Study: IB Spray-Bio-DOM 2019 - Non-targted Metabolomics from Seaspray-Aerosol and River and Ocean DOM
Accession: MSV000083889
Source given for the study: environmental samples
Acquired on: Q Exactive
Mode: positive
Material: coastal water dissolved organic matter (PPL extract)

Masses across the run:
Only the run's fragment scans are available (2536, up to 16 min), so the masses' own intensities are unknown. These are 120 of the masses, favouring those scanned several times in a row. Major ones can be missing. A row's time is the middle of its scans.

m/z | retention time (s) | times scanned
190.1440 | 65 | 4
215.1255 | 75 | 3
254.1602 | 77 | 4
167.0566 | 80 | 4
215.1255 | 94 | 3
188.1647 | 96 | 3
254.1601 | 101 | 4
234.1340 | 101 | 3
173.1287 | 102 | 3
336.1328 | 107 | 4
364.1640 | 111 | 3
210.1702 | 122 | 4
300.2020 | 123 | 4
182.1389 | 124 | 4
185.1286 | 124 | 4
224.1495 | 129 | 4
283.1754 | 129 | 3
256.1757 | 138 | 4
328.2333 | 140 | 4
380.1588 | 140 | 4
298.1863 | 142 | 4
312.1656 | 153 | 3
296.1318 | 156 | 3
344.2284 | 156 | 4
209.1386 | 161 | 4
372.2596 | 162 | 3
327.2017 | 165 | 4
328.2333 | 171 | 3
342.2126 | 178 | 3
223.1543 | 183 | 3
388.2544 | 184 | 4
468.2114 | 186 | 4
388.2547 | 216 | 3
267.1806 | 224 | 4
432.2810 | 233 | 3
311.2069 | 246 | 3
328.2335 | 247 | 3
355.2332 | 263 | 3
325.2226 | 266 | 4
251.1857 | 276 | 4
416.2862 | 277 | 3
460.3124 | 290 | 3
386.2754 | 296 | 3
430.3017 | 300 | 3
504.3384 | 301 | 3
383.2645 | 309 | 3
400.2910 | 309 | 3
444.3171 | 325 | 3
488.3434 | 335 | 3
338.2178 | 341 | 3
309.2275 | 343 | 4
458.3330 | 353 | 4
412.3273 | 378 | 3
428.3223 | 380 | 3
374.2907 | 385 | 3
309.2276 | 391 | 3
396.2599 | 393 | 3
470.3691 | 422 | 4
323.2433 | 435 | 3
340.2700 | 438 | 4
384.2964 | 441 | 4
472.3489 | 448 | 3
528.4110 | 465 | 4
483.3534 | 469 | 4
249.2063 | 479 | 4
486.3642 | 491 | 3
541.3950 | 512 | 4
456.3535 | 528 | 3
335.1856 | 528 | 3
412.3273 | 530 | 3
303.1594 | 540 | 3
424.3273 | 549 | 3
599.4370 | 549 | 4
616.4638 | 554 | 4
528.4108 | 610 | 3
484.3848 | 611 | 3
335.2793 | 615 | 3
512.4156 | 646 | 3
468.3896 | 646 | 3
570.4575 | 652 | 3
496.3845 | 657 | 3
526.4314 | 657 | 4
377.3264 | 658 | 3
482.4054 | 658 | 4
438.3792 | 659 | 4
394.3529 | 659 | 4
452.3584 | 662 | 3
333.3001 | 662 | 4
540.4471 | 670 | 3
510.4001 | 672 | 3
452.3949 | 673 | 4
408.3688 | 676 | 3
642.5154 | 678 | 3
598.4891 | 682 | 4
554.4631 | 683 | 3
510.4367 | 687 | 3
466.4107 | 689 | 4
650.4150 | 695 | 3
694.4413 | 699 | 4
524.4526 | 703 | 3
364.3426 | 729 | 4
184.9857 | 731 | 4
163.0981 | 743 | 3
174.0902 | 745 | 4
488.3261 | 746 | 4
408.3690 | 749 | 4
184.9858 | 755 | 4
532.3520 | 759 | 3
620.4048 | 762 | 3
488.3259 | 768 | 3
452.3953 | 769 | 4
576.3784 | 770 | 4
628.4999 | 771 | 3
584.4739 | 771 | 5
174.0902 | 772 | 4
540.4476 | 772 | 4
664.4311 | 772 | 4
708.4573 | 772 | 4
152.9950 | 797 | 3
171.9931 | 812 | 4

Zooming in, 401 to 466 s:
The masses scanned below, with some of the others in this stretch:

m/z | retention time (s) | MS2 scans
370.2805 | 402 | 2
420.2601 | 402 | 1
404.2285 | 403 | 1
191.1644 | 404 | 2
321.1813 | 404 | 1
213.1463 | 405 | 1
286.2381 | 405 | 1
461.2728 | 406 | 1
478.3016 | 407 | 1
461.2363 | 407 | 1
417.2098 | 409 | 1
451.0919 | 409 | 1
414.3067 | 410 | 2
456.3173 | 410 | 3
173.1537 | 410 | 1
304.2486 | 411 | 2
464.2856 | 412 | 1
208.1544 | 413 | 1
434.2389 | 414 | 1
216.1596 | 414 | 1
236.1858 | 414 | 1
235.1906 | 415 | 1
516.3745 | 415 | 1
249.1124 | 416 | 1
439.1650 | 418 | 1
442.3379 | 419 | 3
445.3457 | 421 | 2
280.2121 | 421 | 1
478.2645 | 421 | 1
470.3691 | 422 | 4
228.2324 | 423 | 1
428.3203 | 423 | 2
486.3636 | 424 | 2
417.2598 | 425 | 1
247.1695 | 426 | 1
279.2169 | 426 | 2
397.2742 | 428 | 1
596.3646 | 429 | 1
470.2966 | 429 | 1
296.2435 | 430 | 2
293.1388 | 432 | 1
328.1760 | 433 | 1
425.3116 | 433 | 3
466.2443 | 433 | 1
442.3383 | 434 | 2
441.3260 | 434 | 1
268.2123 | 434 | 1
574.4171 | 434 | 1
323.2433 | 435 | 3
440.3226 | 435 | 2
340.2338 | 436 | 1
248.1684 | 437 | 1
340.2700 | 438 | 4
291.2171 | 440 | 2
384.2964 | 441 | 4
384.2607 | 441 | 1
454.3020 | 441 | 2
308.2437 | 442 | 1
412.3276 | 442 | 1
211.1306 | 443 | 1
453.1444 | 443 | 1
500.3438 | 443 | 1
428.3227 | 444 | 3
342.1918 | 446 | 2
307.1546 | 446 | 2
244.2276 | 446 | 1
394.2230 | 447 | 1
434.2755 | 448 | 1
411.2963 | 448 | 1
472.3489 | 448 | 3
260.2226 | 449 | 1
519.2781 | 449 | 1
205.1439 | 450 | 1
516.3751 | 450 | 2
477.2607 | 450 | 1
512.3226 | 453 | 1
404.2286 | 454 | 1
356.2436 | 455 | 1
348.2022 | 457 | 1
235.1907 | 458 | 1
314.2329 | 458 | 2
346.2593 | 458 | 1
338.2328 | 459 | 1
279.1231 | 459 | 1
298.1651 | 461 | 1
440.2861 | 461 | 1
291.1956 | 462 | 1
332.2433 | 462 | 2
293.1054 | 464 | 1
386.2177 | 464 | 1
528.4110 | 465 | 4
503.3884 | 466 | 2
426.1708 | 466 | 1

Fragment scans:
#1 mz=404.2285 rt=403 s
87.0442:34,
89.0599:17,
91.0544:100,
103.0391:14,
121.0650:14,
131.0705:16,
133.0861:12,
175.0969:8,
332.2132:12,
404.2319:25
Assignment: Ion C19H34NO8+, likely [M+NH4]+ of C19H30O8; structure open. Class: Benzene and substituted derivatives.
Annotated peaks:
- 87.0442 = C4H7O2+
- 89.0599 = C4H9O2+
- 91.0544 = C7H7+
- 103.0391 = C4H7O3+
- 121.0650 = C8H9O+
- 131.0705 = C6H11O3+
- 175.0969 = C8H15O4+
- 404.2319 = C19H34NO8+ (precursor)
Structure candidates for C19H30O8 [M+NH4]+, most likely first:
- O=C(COCCOCCOCCOCCOCCO)OCc1ccccc1, p=0.34
- O=C(O)COCCOCCOCCOCCOCCOCc1ccccc1, p=0.28
- none of these, p=0.38

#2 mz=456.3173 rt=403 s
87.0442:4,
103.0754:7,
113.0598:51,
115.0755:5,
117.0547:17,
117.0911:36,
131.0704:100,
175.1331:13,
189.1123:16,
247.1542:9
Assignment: Ion C21H46NO9+, likely [M+NH4]+ of C21H42O9; structure open. A better scan would help confirm this.
Annotated peaks:
- 103.0754 = C5H11O2+
- 113.0598 = C6H9O2+
- 115.0755 = C6H11O2+
- 117.0547 = C5H9O3+
- 117.0911 = C6H13O2+
- 131.0704 = C6H11O3+
- 175.1331 = C9H19O3+
- 189.1123 = C9H17O4+
- 247.1542 = C12H23O5+

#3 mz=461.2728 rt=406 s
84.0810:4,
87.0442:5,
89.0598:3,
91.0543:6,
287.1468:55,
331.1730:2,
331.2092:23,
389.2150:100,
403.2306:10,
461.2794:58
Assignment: Elutes with scan 2, and together they fit one molecule, C21H42O9, as [M+NH4]+ there and [M+Na]+ here. From this scan alone: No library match. Tentative formulas, best first: C27H41O4S+, score 0.31; C21H42NaO9+, score 0.19. Small ions: 91.0543 C7H7+, 87.0442 C4H7O2+.

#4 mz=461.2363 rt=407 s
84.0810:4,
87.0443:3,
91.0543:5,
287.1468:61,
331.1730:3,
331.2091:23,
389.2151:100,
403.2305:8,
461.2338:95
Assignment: Ion C20H38NaO10+, likely [M+Na]+ of C20H38O10; structure open. Class: Carboxylic acids and derivatives. A better scan would help confirm this.
Annotated peaks:
- 91.0543 = C7H7+
- 287.1468 = C12H24NaO6+ loss of C8H14O4
- 331.2091 = C15H32NaO6+ loss of C5H6O4
- 389.2151 = C17H34NaO8+ loss of C3H4O2
- 403.2305 = C18H36NaO8+ loss of C2H2O2
- 461.2338 = C20H38NaO10+ (precursor)
Structure candidates for C20H38O10 [M+Na]+, most likely first:
- CC(COC(C)COC(C)COC(C)COC(C)COC(C)C(=O)O)OCC(=O)O (in silico), p=0.11
- C=CCOCCOCCOCCOCCOCCOCCOCCOCCC(=O)O, p=0.06
- none of these, p=0.83

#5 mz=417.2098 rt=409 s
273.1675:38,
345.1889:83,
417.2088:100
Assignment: Ion C18H34NaO9+, likely [M+Na]+ of C18H34O9; structure open. Class: Carboxylic acids and derivatives. A better scan would help confirm this.
Annotated peaks:
- 273.1675 = C12H26NaO5+ loss of C6H8O4
- 345.1889 = C15H30NaO7+ loss of C3H4O2
- 417.2088 = C18H34NaO9+ (precursor)
Structure candidates for C18H34O9 [M+Na]+, most likely first:
- O=C(O)CCOCCCOCCCOCCCOCCCOCCC(=O)O (in silico), p=0.14
- C=CCOCCOCCOCCOCCOCCOCCOCCC(=O)O, p=0.07
- none of these, p=0.79

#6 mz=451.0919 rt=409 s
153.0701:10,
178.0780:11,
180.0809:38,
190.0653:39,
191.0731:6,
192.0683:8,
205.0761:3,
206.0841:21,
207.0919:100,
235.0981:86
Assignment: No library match. Tentative formulas, best first: C18H19N4O8S+, score 0.31.

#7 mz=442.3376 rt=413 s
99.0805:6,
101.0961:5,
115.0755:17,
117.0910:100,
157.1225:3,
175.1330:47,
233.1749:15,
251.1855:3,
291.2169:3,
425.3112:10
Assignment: [M+NH4]+ of C21H44O8; best candidate, uncertain: PPG (7), CC(O)COC(C)COC(C)COC(C)COC(C)COC(C)COC(C)CO. Class: Organooxygen compounds.
Annotated peaks:
- 99.0805 = C6H11O+
- 101.0961 = C6H13O+
- 115.0755 = C6H11O2+
- 117.0910 = C6H13O2+
- 175.1330 = C9H19O3+
- 233.1749 = C12H25O4+
- 425.3112 = C21H45O8+ loss of NH3
Structure candidates for C21H44O8 [M+NH4]+, most likely first:
- PPG (7), CC(O)COC(C)COC(C)COC(C)COC(C)COC(C)COC(C)CO, p=0.67
- CC(O)COCC(C)OCC(C)OCC(C)OCC(C)OCC(C)OCC(C)O, p=0.04
- none of these, p=0.29

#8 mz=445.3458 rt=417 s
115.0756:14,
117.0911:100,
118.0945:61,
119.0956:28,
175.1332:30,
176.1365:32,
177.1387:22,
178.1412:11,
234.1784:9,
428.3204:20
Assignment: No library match. No confident formula. Neutral losses: NH3 to 428.3204. Small ions: 117.0911 C6H13O2+, 115.0756 C6H11O2+.

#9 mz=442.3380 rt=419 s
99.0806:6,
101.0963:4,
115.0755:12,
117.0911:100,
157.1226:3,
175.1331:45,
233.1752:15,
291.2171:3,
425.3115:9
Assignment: [M+NH4]+ of C21H44O8; best candidate, uncertain: PPG (7), CC(O)COC(C)COC(C)COC(C)COC(C)COC(C)COC(C)CO. Class: Organooxygen compounds.
Annotated peaks:
- 99.0806 = C6H11O+
- 115.0755 = C6H11O2+
- 117.0911 = C6H13O2+
- 175.1331 = C9H19O3+
- 233.1752 = C12H25O4+
- 425.3115 = C21H45O8+ loss of NH3
Structure candidates for C21H44O8 [M+NH4]+, most likely first:
- PPG (7), CC(O)COC(C)COC(C)COC(C)COC(C)COC(C)COC(C)CO, p=0.67
- CC(O)COCC(C)OCC(C)OCC(C)OCC(C)OCC(C)OCC(C)O, p=0.04
- none of these, p=0.29

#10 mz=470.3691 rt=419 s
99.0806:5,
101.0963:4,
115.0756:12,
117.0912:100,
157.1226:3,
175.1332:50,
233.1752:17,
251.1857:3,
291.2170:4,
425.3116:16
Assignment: Ion C23H52NO8+, likely [M+NH4]+ of C23H48O8; structure open. A better scan would help confirm this.
Annotated peaks:
- 99.0806 = C6H11O+
- 115.0756 = C6H11O2+
- 117.0912 = C6H13O2+
- 175.1332 = C9H19O3+
- 233.1752 = C12H25O4+
- 425.3116 = C21H45O8+ loss of C2H7N
Structure candidates for C23H48O8 [M+NH4]+, most likely first:
- CCOC(C)COC(C)COC(C)COC(C)COC(C)COC(C)COC(C)CO, p=0.19
- CCOCC(C)OCC(C)OCC(C)OCC(C)OCC(C)OCC(C)OCC(C)O, p=0.18
- none of these, p=0.63

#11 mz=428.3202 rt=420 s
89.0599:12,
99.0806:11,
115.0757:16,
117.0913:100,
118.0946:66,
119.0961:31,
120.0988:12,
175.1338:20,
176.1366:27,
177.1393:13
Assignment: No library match. No confident formula. Small ions: 117.0913 C6H13O2+, 115.0757 C6H11O2+, 99.0806 C6H11O+, 89.0599 C4H9O2+.

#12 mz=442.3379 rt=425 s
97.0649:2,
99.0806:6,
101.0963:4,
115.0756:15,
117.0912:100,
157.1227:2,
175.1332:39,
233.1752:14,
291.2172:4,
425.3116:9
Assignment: [M+NH4]+ of C21H44O8; best candidate, uncertain: PPG (7), CC(O)COC(C)COC(C)COC(C)COC(C)COC(C)COC(C)CO. Class: Organooxygen compounds.
Annotated peaks:
- 99.0806 = C6H11O+
- 115.0756 = C6H11O2+
- 117.0912 = C6H13O2+
- 175.1332 = C9H19O3+
- 233.1752 = C12H25O4+
- 425.3116 = C21H45O8+ loss of NH3
Structure candidates for C21H44O8 [M+NH4]+, most likely first:
- PPG (7), CC(O)COC(C)COC(C)COC(C)COC(C)COC(C)COC(C)CO, p=0.67
- CC(O)COCC(C)OCC(C)OCC(C)OCC(C)OCC(C)OCC(C)O, p=0.04
- none of these, p=0.29

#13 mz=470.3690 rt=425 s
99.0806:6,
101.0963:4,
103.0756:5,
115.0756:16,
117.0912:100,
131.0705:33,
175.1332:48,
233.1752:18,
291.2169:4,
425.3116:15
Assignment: Ion C23H52NO8+, likely [M+NH4]+ of C23H48O8; structure open. A better scan would help confirm this.
Annotated peaks:
- 99.0806 = C6H11O+
- 101.0963 = C6H13O+
- 103.0756 = C5H11O2+
- 115.0756 = C6H11O2+
- 117.0912 = C6H13O2+
- 131.0705 = C6H11O3+
- 175.1332 = C9H19O3+
- 233.1752 = C12H25O4+
- 425.3116 = C21H45O8+ loss of C2H7N
Structure candidates for C23H48O8 [M+NH4]+, most likely first:
- CCOC(C)COC(C)COC(C)COC(C)COC(C)COC(C)COC(C)CO, p=0.17
- CCOCC(C)OCC(C)OCC(C)OCC(C)OCC(C)OCC(C)OCC(C)O, p=0.16
- none of these, p=0.67

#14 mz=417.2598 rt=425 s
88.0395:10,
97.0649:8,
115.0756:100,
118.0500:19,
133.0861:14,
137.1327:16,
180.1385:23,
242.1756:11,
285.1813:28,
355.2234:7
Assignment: Ion C20H37N2O7+, likely [M+H]+ of C20H36N2O7; structure open.
Annotated peaks:
- 88.0395 = C3H6NO2+
- 97.0649 = C6H9O+
- 115.0756 = C6H11O2+
- 118.0500 = C4H8NO3+
- 137.1327 = C10H17+
- 180.1385 = C11H18NO+
- 242.1756 = C13H24NO3+ loss of C7H13NO4
- 285.1813 = C14H25N2O4+ loss of C6H12O3
- 355.2234 = C18H31N2O5+ loss of C2H6O2

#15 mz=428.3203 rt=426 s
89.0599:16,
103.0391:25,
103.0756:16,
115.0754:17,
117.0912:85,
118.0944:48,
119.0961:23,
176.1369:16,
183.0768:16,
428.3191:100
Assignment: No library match. No confident formula. Small ions: 117.0912 C6H13O2+, 115.0754 C6H11O2+, 103.0756 C5H11O2+, 103.0391 C4H7O3+, 89.0599 C4H9O2+.

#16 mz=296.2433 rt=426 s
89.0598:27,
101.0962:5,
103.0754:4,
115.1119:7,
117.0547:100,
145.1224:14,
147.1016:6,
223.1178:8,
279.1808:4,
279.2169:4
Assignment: Ion C14H34NO5+, likely [M+NH4]+ of C14H30O5; structure open.
Annotated peaks:
- 89.0598 = C4H9O2+
- 101.0962 = C6H13O+
- 115.1119 = C7H15O+
- 117.0547 = C5H9O3+
- 145.1224 = C8H17O2+
- 147.1016 = C7H15O3+
- 279.2169 = C14H31O5+ loss of NH3

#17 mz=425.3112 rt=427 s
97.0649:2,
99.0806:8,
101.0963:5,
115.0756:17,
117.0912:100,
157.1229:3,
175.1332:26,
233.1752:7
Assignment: [M+H]+ of C21H44O8; best candidate, uncertain: PPG (7), CC(O)COC(C)COC(C)COC(C)COC(C)COC(C)COC(C)CO. Class: Organooxygen compounds.
Annotated peaks:
- 99.0806 = C6H11O+
- 101.0963 = C6H13O+
- 115.0756 = C6H11O2+
- 117.0912 = C6H13O2+
- 175.1332 = C9H19O3+
- 233.1752 = C12H25O4+ loss of C9H20O4
Structure candidates for C21H44O8 [M+H]+, most likely first:
- PPG (7), CC(O)COC(C)COC(C)COC(C)COC(C)COC(C)COC(C)CO, p=0.57
- CC(O)COCC(C)OCC(C)OCC(C)OCC(C)OCC(C)OCC(C)O, p=0.07
- OCCCOCCCOCCCOCCCOCCCOCCCOCCCO, p=0.06
- none of these, p=0.30

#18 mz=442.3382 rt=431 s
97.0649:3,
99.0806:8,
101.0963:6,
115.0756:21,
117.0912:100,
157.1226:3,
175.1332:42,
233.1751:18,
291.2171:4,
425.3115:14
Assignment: [M+NH4]+ of C21H44O8; best candidate, uncertain: PPG (7), CC(O)COC(C)COC(C)COC(C)COC(C)COC(C)COC(C)CO. Class: Organooxygen compounds.
Annotated peaks:
- 99.0806 = C6H11O+
- 101.0963 = C6H13O+
- 115.0756 = C6H11O2+
- 117.0912 = C6H13O2+
- 175.1332 = C9H19O3+
- 233.1751 = C12H25O4+
- 425.3115 = C21H45O8+ loss of NH3
Structure candidates for C21H44O8 [M+NH4]+, most likely first:
- PPG (7), CC(O)COC(C)COC(C)COC(C)COC(C)COC(C)COC(C)CO, p=0.67
- CC(O)COCC(C)OCC(C)OCC(C)OCC(C)OCC(C)OCC(C)O, p=0.04
- none of these, p=0.29

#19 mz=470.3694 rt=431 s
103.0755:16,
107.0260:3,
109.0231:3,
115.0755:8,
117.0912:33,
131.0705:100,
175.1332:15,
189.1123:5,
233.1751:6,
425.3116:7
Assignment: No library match. No confident formula. Small ions: 131.0705 C6H11O3+, 117.0912 C6H13O2+, 115.0755 C6H11O2+, 103.0755 C5H11O2+.

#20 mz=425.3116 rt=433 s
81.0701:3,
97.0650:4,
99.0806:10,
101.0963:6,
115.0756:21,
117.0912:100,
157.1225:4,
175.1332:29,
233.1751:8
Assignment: [M+H]+ of C21H44O8; best candidate, uncertain: PPG (7), CC(O)COC(C)COC(C)COC(C)COC(C)COC(C)COC(C)CO. Class: Organooxygen compounds.
Annotated peaks:
- 97.0650 = C6H9O+
- 99.0806 = C6H11O+
- 101.0963 = C6H13O+
- 115.0756 = C6H11O2+
- 117.0912 = C6H13O2+
- 157.1225 = C9H17O2+
- 175.1332 = C9H19O3+
- 233.1751 = C12H25O4+ loss of C9H20O4
Structure candidates for C21H44O8 [M+H]+, most likely first:
- PPG (7), CC(O)COC(C)COC(C)COC(C)COC(C)COC(C)COC(C)CO, p=0.57
- CC(O)COCC(C)OCC(C)OCC(C)OCC(C)OCC(C)OCC(C)O, p=0.07
- OCCCOCCCOCCCOCCCOCCCOCCCOCCCO, p=0.06
- none of these, p=0.30

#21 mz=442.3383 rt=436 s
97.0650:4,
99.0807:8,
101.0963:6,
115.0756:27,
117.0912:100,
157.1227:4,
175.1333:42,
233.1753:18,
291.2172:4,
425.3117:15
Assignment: [M+NH4]+ of C21H44O8; best candidate, uncertain: PPG (7), CC(O)COC(C)COC(C)COC(C)COC(C)COC(C)COC(C)CO. Class: Organooxygen compounds.
Annotated peaks:
- 97.0650 = C6H9O+
- 99.0807 = C6H11O+
- 101.0963 = C6H13O+
- 115.0756 = C6H11O2+
- 117.0912 = C6H13O2+
- 175.1333 = C9H19O3+
- 233.1753 = C12H25O4+
- 425.3117 = C21H45O8+ loss of NH3
Structure candidates for C21H44O8 [M+NH4]+, most likely first:
- PPG (7), CC(O)COC(C)COC(C)COC(C)COC(C)COC(C)COC(C)CO, p=0.67
- CC(O)COCC(C)OCC(C)OCC(C)OCC(C)OCC(C)OCC(C)O, p=0.04
- none of these, p=0.29

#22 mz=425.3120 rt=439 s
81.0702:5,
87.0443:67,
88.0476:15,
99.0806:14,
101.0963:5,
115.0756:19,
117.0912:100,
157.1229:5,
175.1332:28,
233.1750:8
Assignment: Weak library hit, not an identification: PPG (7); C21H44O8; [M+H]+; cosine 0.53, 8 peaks. Tentative formulas, best first: C21H45O8+, score 0.40. Small ions: 117.0912 C6H13O2+, 115.0756 C6H11O2+, 99.0806 C6H11O+, 87.0443 C4H7O2+.

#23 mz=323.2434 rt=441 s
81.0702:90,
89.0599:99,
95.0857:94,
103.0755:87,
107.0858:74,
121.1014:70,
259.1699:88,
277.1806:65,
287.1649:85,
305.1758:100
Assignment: Ion C16H35O6+, likely [M+H]+ of C16H34O6; structure open. Class: Organooxygen compounds. A better scan would help confirm this.
Annotated peaks:
- 81.0702 = C6H9+
- 89.0599 = C4H9O2+
- 95.0857 = C7H11+
- 103.0755 = C5H11O2+
- 107.0858 = C8H11+
- 121.1014 = C9H13+
Structure candidates for C16H34O6 [M+H]+, most likely first:
- CCCCCOCCOCCOCCOCCOCCOC, p=0.16
- none of these, p=0.84

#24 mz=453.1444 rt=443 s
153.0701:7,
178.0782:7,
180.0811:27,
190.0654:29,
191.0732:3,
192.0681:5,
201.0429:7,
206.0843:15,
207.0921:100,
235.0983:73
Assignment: Composition C22H22ClN6O3+; not identified further.
Annotated peaks:
- 153.0701 = C12H9+
- 180.0811 = C13H10N+
- 190.0654 = C14H8N+
- 201.0429 = C8H10ClN2O2+
- 206.0843 = C14H10N2+•
- 207.0921 = C14H11N2+
- 235.0983 = C14H11N4+

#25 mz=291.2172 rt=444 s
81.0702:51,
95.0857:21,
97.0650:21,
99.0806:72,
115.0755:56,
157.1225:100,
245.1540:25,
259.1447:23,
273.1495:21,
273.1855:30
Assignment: Ion C15H31O5+, likely [M+H]+ of C15H30O5; structure open.
Annotated peaks:
- 81.0702 = C6H9+
- 95.0857 = C7H11+
- 97.0650 = C6H9O+
- 99.0806 = C6H11O+ loss of C9H20O4
- 115.0755 = C6H11O2+ loss of C9H20O3
- 157.1225 = C9H17O2+ loss of C6H14O3

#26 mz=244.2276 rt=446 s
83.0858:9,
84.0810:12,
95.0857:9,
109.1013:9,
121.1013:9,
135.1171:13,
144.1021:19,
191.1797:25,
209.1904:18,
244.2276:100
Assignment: Composition C14H30NO2+; not identified further. A better scan would help confirm this.
Annotated peaks:
- 83.0858 = C6H11+ loss of C8H19NO2
- 84.0810 = C5H10N+ loss of C9H20O2
- 95.0857 = C7H11+
- 109.1013 = C8H13+
- 121.1013 = C9H13+
- 144.1021 = C7H14NO2+ loss of C7H16
- 191.1797 = C14H23+ loss of 2 H2O + NH3
- 209.1904 = C14H25O+ loss of H2O + NH3
- 244.2276 = C14H30NO2+ (precursor)

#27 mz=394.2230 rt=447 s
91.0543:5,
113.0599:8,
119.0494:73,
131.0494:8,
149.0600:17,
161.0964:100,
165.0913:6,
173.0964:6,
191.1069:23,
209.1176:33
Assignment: Ion C21H32NO6+, likely [M+NH4]+ of C21H28O6; structure open. Class: Benzene and substituted derivatives.
Annotated peaks:
- 91.0543 = C7H7+
- 113.0599 = C6H9O2+
- 119.0494 = C8H7O+
- 131.0494 = C9H7O+
- 149.0600 = C9H9O2+
- 161.0964 = C11H13O+
- 165.0913 = C10H13O2+
- 173.0964 = C12H13O+
- 191.1069 = C12H15O2+
- 209.1176 = C12H17O3+ loss of C9H15NO3
Structure candidates for C21H28O6 [M+NH4]+, most likely first:
- Bisphenol A bis(2,3-dihydroxypropyl) ether, CC(C)(c1ccc(OCC(O)CO)cc1)c1ccc(OCC(O)CO)cc1, p=0.33
- CC(C)(c1ccccc1OCC(O)CO)c1ccccc1OCC(O)CO, p=0.04
- none of these, p=0.63

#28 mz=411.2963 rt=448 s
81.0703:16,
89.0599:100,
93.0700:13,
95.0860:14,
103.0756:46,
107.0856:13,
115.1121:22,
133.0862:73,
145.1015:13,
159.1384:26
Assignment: Ion C20H43O8+, likely [M+H]+ of C20H42O8; structure open. Class: Organooxygen compounds.
Annotated peaks:
- 81.0703 = C6H9+
- 89.0599 = C4H9O2+
- 93.0700 = C7H9+
- 95.0860 = C7H11+
- 103.0756 = C5H11O2+
- 107.0856 = C8H11+
- 115.1121 = C7H15O+
- 145.1015 = C11H13+
- 159.1384 = C9H19O2+

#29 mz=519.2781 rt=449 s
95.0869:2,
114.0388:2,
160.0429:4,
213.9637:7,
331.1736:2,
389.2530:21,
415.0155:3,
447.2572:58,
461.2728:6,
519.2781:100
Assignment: Best ion formula, uncertain: C23H44NaO11+.
Annotated peaks:
- 389.2530 = C20H37O7+ loss of C3H7NaO4
- 447.2572 = C20H40NaO9+ loss of C3H4O2
- 461.2728 = C21H42NaO9+ loss of C2H2O2
- 519.2781 = C23H44NaO11+ (precursor)

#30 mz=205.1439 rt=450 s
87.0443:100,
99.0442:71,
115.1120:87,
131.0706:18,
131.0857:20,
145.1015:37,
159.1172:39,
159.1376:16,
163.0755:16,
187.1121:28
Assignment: Ion C10H21O4+, likely [M+H]+ of C10H20O4; structure open.
Annotated peaks:
- 87.0443 = C4H7O2+ loss of C6H14O2
- 99.0442 = C5H7O2+
- 115.1120 = C7H15O+ loss of C3H6O3
- 131.0706 = C6H11O3+ loss of C4H10O
- 159.1376 = C9H19O2+ loss of CH2O2

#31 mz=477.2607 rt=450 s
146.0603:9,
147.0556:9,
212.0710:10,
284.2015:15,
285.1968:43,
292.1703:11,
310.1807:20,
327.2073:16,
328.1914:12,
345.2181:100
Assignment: Ion C25H37N2O7+, likely [M+H]+ of C25H36N2O7; structure open.
Annotated peaks:
- 146.0603 = C9H8NO+
- 147.0556 = C8H7N2O+
- 212.0710 = C13H10NO2+
- 284.2015 = C19H26NO+ loss of C6H11NO6
- 285.1968 = C18H25N2O+ loss of C7H12O6
- 310.1807 = C20H24NO2+ loss of C5H13NO5
- 327.2073 = C20H27N2O2+ loss of C5H10O5
- 328.1914 = C20H26NO3+ loss of C5H11NO4
- 345.2181 = C20H29N2O3+ loss of C5H8O4

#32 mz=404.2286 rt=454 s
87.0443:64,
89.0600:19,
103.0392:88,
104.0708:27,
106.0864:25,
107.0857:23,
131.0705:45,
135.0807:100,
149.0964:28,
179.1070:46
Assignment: Best ion formula, uncertain: C19H34NO8+.
Annotated peaks:
- 87.0443 = C4H7O2+
- 89.0600 = C4H9O2+
- 103.0392 = C4H7O3+
- 107.0857 = C8H11+
- 131.0705 = C6H11O3+
- 135.0807 = C9H11O+
- 149.0964 = C10H13O+
- 179.1070 = C11H15O2+

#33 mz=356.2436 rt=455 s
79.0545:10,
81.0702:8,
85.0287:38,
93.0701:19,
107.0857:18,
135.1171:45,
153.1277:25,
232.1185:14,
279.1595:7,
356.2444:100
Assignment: Level 3: CAR 12:2;O | C19H33NO5 | [M+H]+.
Annotated peaks:
- 79.0545 = C6H7+
- 81.0702 = C6H9+
- 85.0287 = C4H5O2+
- 93.0701 = C7H9+
- 107.0857 = C8H11+
- 135.1171 = C10H15+
- 153.1277 = C10H17O+
- 232.1185 = C10H18NO5+ loss of C9H16
- 279.1595 = C16H23O4+
- 356.2444 = C19H34NO5+ (precursor)

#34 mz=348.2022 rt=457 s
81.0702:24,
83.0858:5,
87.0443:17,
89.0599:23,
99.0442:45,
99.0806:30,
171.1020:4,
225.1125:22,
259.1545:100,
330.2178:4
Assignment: Ion C16H30NO7+, likely [M+NH4]+ of C16H26O7; structure open.
Annotated peaks:
- 81.0702 = C6H9+
- 83.0858 = C6H11+
- 87.0443 = C4H7O2+
- 89.0599 = C4H9O2+
- 99.0442 = C5H7O2+
- 99.0806 = C6H11O+
- 171.1020 = C9H15O3+ loss of C7H15NO4
- 259.1545 = C13H23O5+ loss of C3H7NO2

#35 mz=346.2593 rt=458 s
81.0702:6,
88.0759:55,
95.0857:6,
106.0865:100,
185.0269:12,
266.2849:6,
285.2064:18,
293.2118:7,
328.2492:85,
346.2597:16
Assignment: Ion C18H36NO5+, likely [M+H]+ of C18H35NO5; structure open.
Annotated peaks:
- 81.0702 = C6H9+
- 88.0759 = C4H10NO+
- 95.0857 = C7H11+
- 106.0865 = C4H12NO2+
- 285.2064 = C16H29O4+ loss of C2H7NO
- 293.2118 = C18H29O3+ loss of 2 H2O + NH3
- 328.2492 = C18H34NO4+ loss of H2O
- 346.2597 = C18H36NO5+ (precursor)

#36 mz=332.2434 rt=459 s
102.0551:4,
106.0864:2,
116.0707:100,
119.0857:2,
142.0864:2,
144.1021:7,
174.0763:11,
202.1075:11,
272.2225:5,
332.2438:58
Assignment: Best ion formula, uncertain: C17H34NO5+.
Annotated peaks:
- 116.0707 = C5H10NO2+
- 144.1021 = C7H14NO2+ loss of C10H20O3
- 174.0763 = C7H12NO4+ loss of C10H22O
- 202.1075 = C9H16NO4+ loss of C8H18O
- 272.2225 = C15H30NO3+ loss of C2H4O2
- 332.2438 = C17H34NO5+ (precursor)

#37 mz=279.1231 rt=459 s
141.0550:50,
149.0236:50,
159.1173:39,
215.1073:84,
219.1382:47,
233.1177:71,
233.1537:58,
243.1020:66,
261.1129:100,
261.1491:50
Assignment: Composition C15H19O5+; not identified further.
Annotated peaks:
- 141.0550 = C7H9O3+ loss of C8H10O2
- 149.0236 = C8H5O3+ loss of C7H14O2
- 159.1173 = C12H15+ loss of C3H4O5
- 215.1073 = C14H15O2+ loss of CH2O2 + H2O
- 233.1177 = C14H17O3+ loss of CH2O2
- 243.1020 = C15H15O3+ loss of 2 H2O
- 261.1129 = C15H17O4+ loss of H2O

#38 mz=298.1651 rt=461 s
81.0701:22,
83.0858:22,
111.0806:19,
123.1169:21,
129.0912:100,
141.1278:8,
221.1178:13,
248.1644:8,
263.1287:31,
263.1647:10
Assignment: Ion C15H24NO5+, likely [M+NH4]+ of C15H20O5; structure open.
Annotated peaks:
- 81.0701 = C6H9+
- 83.0858 = C6H11+
- 111.0806 = C7H11O+ loss of C8H13NO4
- 123.1169 = C9H15+ loss of C6H9NO5
- 129.0912 = C7H13O2+ loss of C8H11NO3
- 141.1278 = C9H17O+ loss of C6H7NO4
- 221.1178 = C13H17O3+ loss of C2H7NO2
- 263.1287 = C15H19O4+ loss of H2O + NH3

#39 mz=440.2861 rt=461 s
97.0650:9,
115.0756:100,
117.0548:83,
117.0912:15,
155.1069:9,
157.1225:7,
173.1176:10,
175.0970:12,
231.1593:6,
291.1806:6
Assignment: Ion C20H42NO9+, likely [M+NH4]+ of C20H38O9; structure open.
Annotated peaks:
- 97.0650 = C6H9O+
- 115.0756 = C6H11O2+
- 117.0548 = C5H9O3+
- 117.0912 = C6H13O2+
- 155.1069 = C9H15O2+
- 157.1225 = C9H17O2+
- 173.1176 = C9H17O3+
- 175.0970 = C8H15O4+
- 231.1593 = C12H23O4+
- 291.1806 = C14H27O6+ loss of C6H15NO3

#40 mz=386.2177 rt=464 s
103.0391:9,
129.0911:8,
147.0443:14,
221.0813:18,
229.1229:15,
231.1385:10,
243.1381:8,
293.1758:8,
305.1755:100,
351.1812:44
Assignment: Best ion formula, uncertain: C19H32NO7+.
Annotated peaks:
- 103.0391 = C4H7O3+
- 129.0911 = C7H13O2+
- 147.0443 = C9H7O2+
- 243.1381 = C16H19O2+
- 293.1758 = C17H25O4+ loss of C2H7NO3
- 305.1755 = C18H25O4+
- 351.1812 = C19H27O6+ loss of H2O + NH3

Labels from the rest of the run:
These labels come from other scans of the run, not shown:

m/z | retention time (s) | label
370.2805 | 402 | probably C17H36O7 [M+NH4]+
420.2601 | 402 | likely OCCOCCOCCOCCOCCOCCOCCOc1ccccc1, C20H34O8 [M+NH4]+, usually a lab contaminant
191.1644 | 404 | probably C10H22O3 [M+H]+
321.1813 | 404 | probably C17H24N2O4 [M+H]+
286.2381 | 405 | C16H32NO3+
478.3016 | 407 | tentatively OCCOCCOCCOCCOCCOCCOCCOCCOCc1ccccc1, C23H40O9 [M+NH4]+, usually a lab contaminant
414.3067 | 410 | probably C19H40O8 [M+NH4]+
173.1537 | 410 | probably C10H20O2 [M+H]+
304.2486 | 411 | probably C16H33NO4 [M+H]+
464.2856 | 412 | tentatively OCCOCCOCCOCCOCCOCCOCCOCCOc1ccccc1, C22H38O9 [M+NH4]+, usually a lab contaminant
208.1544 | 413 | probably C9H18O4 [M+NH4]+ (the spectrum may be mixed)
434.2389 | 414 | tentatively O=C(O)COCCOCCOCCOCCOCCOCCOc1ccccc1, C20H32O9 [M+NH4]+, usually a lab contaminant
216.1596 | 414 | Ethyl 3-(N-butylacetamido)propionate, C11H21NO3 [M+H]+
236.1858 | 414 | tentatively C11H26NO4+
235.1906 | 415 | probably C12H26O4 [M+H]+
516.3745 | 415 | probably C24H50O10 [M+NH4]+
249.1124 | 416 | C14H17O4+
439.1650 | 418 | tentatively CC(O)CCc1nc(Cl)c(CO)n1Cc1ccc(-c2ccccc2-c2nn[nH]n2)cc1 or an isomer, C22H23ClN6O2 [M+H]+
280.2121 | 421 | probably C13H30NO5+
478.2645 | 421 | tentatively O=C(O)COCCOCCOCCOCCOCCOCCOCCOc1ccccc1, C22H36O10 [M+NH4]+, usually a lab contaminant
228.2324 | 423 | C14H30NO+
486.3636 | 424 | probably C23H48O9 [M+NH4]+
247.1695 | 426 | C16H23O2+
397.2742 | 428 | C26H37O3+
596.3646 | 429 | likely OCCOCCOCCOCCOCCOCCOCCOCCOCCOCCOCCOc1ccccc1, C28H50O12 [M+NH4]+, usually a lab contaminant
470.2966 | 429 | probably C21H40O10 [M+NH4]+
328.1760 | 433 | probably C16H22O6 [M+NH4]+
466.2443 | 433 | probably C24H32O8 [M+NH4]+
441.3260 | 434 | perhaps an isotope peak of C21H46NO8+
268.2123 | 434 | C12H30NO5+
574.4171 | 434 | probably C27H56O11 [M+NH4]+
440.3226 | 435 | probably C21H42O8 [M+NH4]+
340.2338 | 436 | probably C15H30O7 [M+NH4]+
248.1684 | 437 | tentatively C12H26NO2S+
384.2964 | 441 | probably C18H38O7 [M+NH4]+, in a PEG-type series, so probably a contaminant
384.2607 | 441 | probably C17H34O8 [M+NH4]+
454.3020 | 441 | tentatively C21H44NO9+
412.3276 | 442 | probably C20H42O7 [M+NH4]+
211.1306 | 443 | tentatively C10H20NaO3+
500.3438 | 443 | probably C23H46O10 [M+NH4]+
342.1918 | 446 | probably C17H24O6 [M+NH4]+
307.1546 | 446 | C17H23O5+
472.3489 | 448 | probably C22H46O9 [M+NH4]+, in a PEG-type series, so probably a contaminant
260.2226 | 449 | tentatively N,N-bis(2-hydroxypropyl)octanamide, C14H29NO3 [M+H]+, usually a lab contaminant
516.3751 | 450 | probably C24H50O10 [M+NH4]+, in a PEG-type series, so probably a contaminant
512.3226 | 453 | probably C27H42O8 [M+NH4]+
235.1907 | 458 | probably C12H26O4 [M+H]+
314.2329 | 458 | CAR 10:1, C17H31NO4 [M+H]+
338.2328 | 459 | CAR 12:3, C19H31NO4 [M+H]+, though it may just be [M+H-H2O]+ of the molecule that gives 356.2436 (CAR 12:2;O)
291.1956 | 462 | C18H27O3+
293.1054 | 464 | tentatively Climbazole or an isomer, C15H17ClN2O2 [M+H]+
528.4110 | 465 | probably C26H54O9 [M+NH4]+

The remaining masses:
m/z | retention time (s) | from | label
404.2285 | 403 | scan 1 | probably C19H30O8 [M+NH4]+
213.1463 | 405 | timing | probably [M+Na]+ of the molecule that gives 191.1644 (C10H22O3)
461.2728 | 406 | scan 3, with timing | probably [M+Na]+ of the molecule that gives 456.3173 (C21H42O9)
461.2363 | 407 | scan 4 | probably C20H38O10 [M+Na]+
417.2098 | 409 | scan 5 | probably C18H34O9 [M+Na]+
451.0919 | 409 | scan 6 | no label
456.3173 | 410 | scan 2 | probably C21H42O9 [M+NH4]+
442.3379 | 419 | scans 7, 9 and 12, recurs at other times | tentatively PPG (7), C21H44O8 [M+NH4]+, usually a lab contaminant (perhaps background, or a peak's tail)
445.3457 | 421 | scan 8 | no label
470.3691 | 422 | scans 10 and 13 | probably C23H48O8 [M+NH4]+
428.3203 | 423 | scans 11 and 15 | no label
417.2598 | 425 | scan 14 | probably C20H36N2O7 [M+H]+
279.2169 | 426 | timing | probably [M+H]+ of the molecule that gives 296.2435 (C14H30O5), in a PEG-type series, so probably a contaminant
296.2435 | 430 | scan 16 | probably C14H30O5 [M+NH4]+, in a PEG-type series, so probably a contaminant
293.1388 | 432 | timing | probably [M+H-H2O]+ of the molecule that gives 328.1760 (C16H22O6)
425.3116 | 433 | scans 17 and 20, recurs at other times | tentatively PPG (7), C21H44O8 [M+H]+, usually a lab contaminant (perhaps background, or a peak's tail)
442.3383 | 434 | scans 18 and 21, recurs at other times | tentatively PPG (7), C21H44O8 [M+NH4]+, usually a lab contaminant (perhaps background, or a peak's tail)
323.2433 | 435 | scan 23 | probably C16H34O6 [M+H]+
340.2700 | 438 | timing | probably [M+NH4]+ of the molecule that gives 323.2433 (C16H34O6)
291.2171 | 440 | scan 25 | probably C15H30O5 [M+H]+
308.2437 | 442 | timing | probably [M+NH4]+ of the molecule that gives 291.2171 (C15H30O5)
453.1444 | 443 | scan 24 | C22H22ClN6O3+
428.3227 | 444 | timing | probably [M+NH4]+ of the molecule that gives 411.2963 (C20H42O8)
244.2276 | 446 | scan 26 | probably C14H30NO2+
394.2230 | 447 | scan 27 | probably C21H28O6 [M+NH4]+
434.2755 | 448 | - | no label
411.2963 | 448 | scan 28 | probably C20H42O8 [M+H]+
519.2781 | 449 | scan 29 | tentatively C23H44NaO11+
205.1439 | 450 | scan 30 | probably C10H20O4 [M+H]+
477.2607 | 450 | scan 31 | probably C25H36N2O7 [M+H]+
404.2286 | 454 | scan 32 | tentatively C19H34NO8+
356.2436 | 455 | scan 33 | CAR 12:2;O, C19H33NO5 [M+H]+
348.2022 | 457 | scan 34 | probably C16H26O7 [M+NH4]+, in a PEG-type series, so probably a contaminant
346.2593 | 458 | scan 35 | probably C18H35NO5 [M+H]+
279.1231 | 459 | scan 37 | C15H19O5+
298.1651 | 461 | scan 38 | probably C15H20O5 [M+NH4]+
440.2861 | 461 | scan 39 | probably C20H38O9 [M+NH4]+
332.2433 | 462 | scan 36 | tentatively C17H34NO5+
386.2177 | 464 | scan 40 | tentatively C19H32NO7+
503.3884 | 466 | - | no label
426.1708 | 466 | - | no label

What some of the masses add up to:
- At 404 s, 2 masses probably come from one molecule, C10H22O3: 191.1644 [M+H]+ and 213.1463 [M+Na]+.
- At 410 s, 2 masses probably come from one molecule, C21H42O9: 456.3173 [M+NH4]+ and 461.2728 [M+Na]+.
- At 430 s, 2 masses probably come from one molecule, C14H30O5, in a PEG-type series, so probably a contaminant: 296.2435 [M+NH4]+ and 279.2169 [M+H]+.
- At 433 s, 2 masses probably come from one molecule, C16H22O6: 328.1760 [M+NH4]+ and 293.1388 [M+H-H2O]+.
- At 435 s, 2 masses probably come from one molecule, C16H34O6: 323.2433 [M+H]+ and 340.2700 [M+NH4]+.
- At 440 s, 2 masses probably come from one molecule, C15H30O5: 291.2171 [M+H]+ and 308.2437 [M+NH4]+.
- At 448 s, 2 masses probably come from one molecule, C20H42O8: 411.2963 [M+H]+ and 428.3227 [M+NH4]+.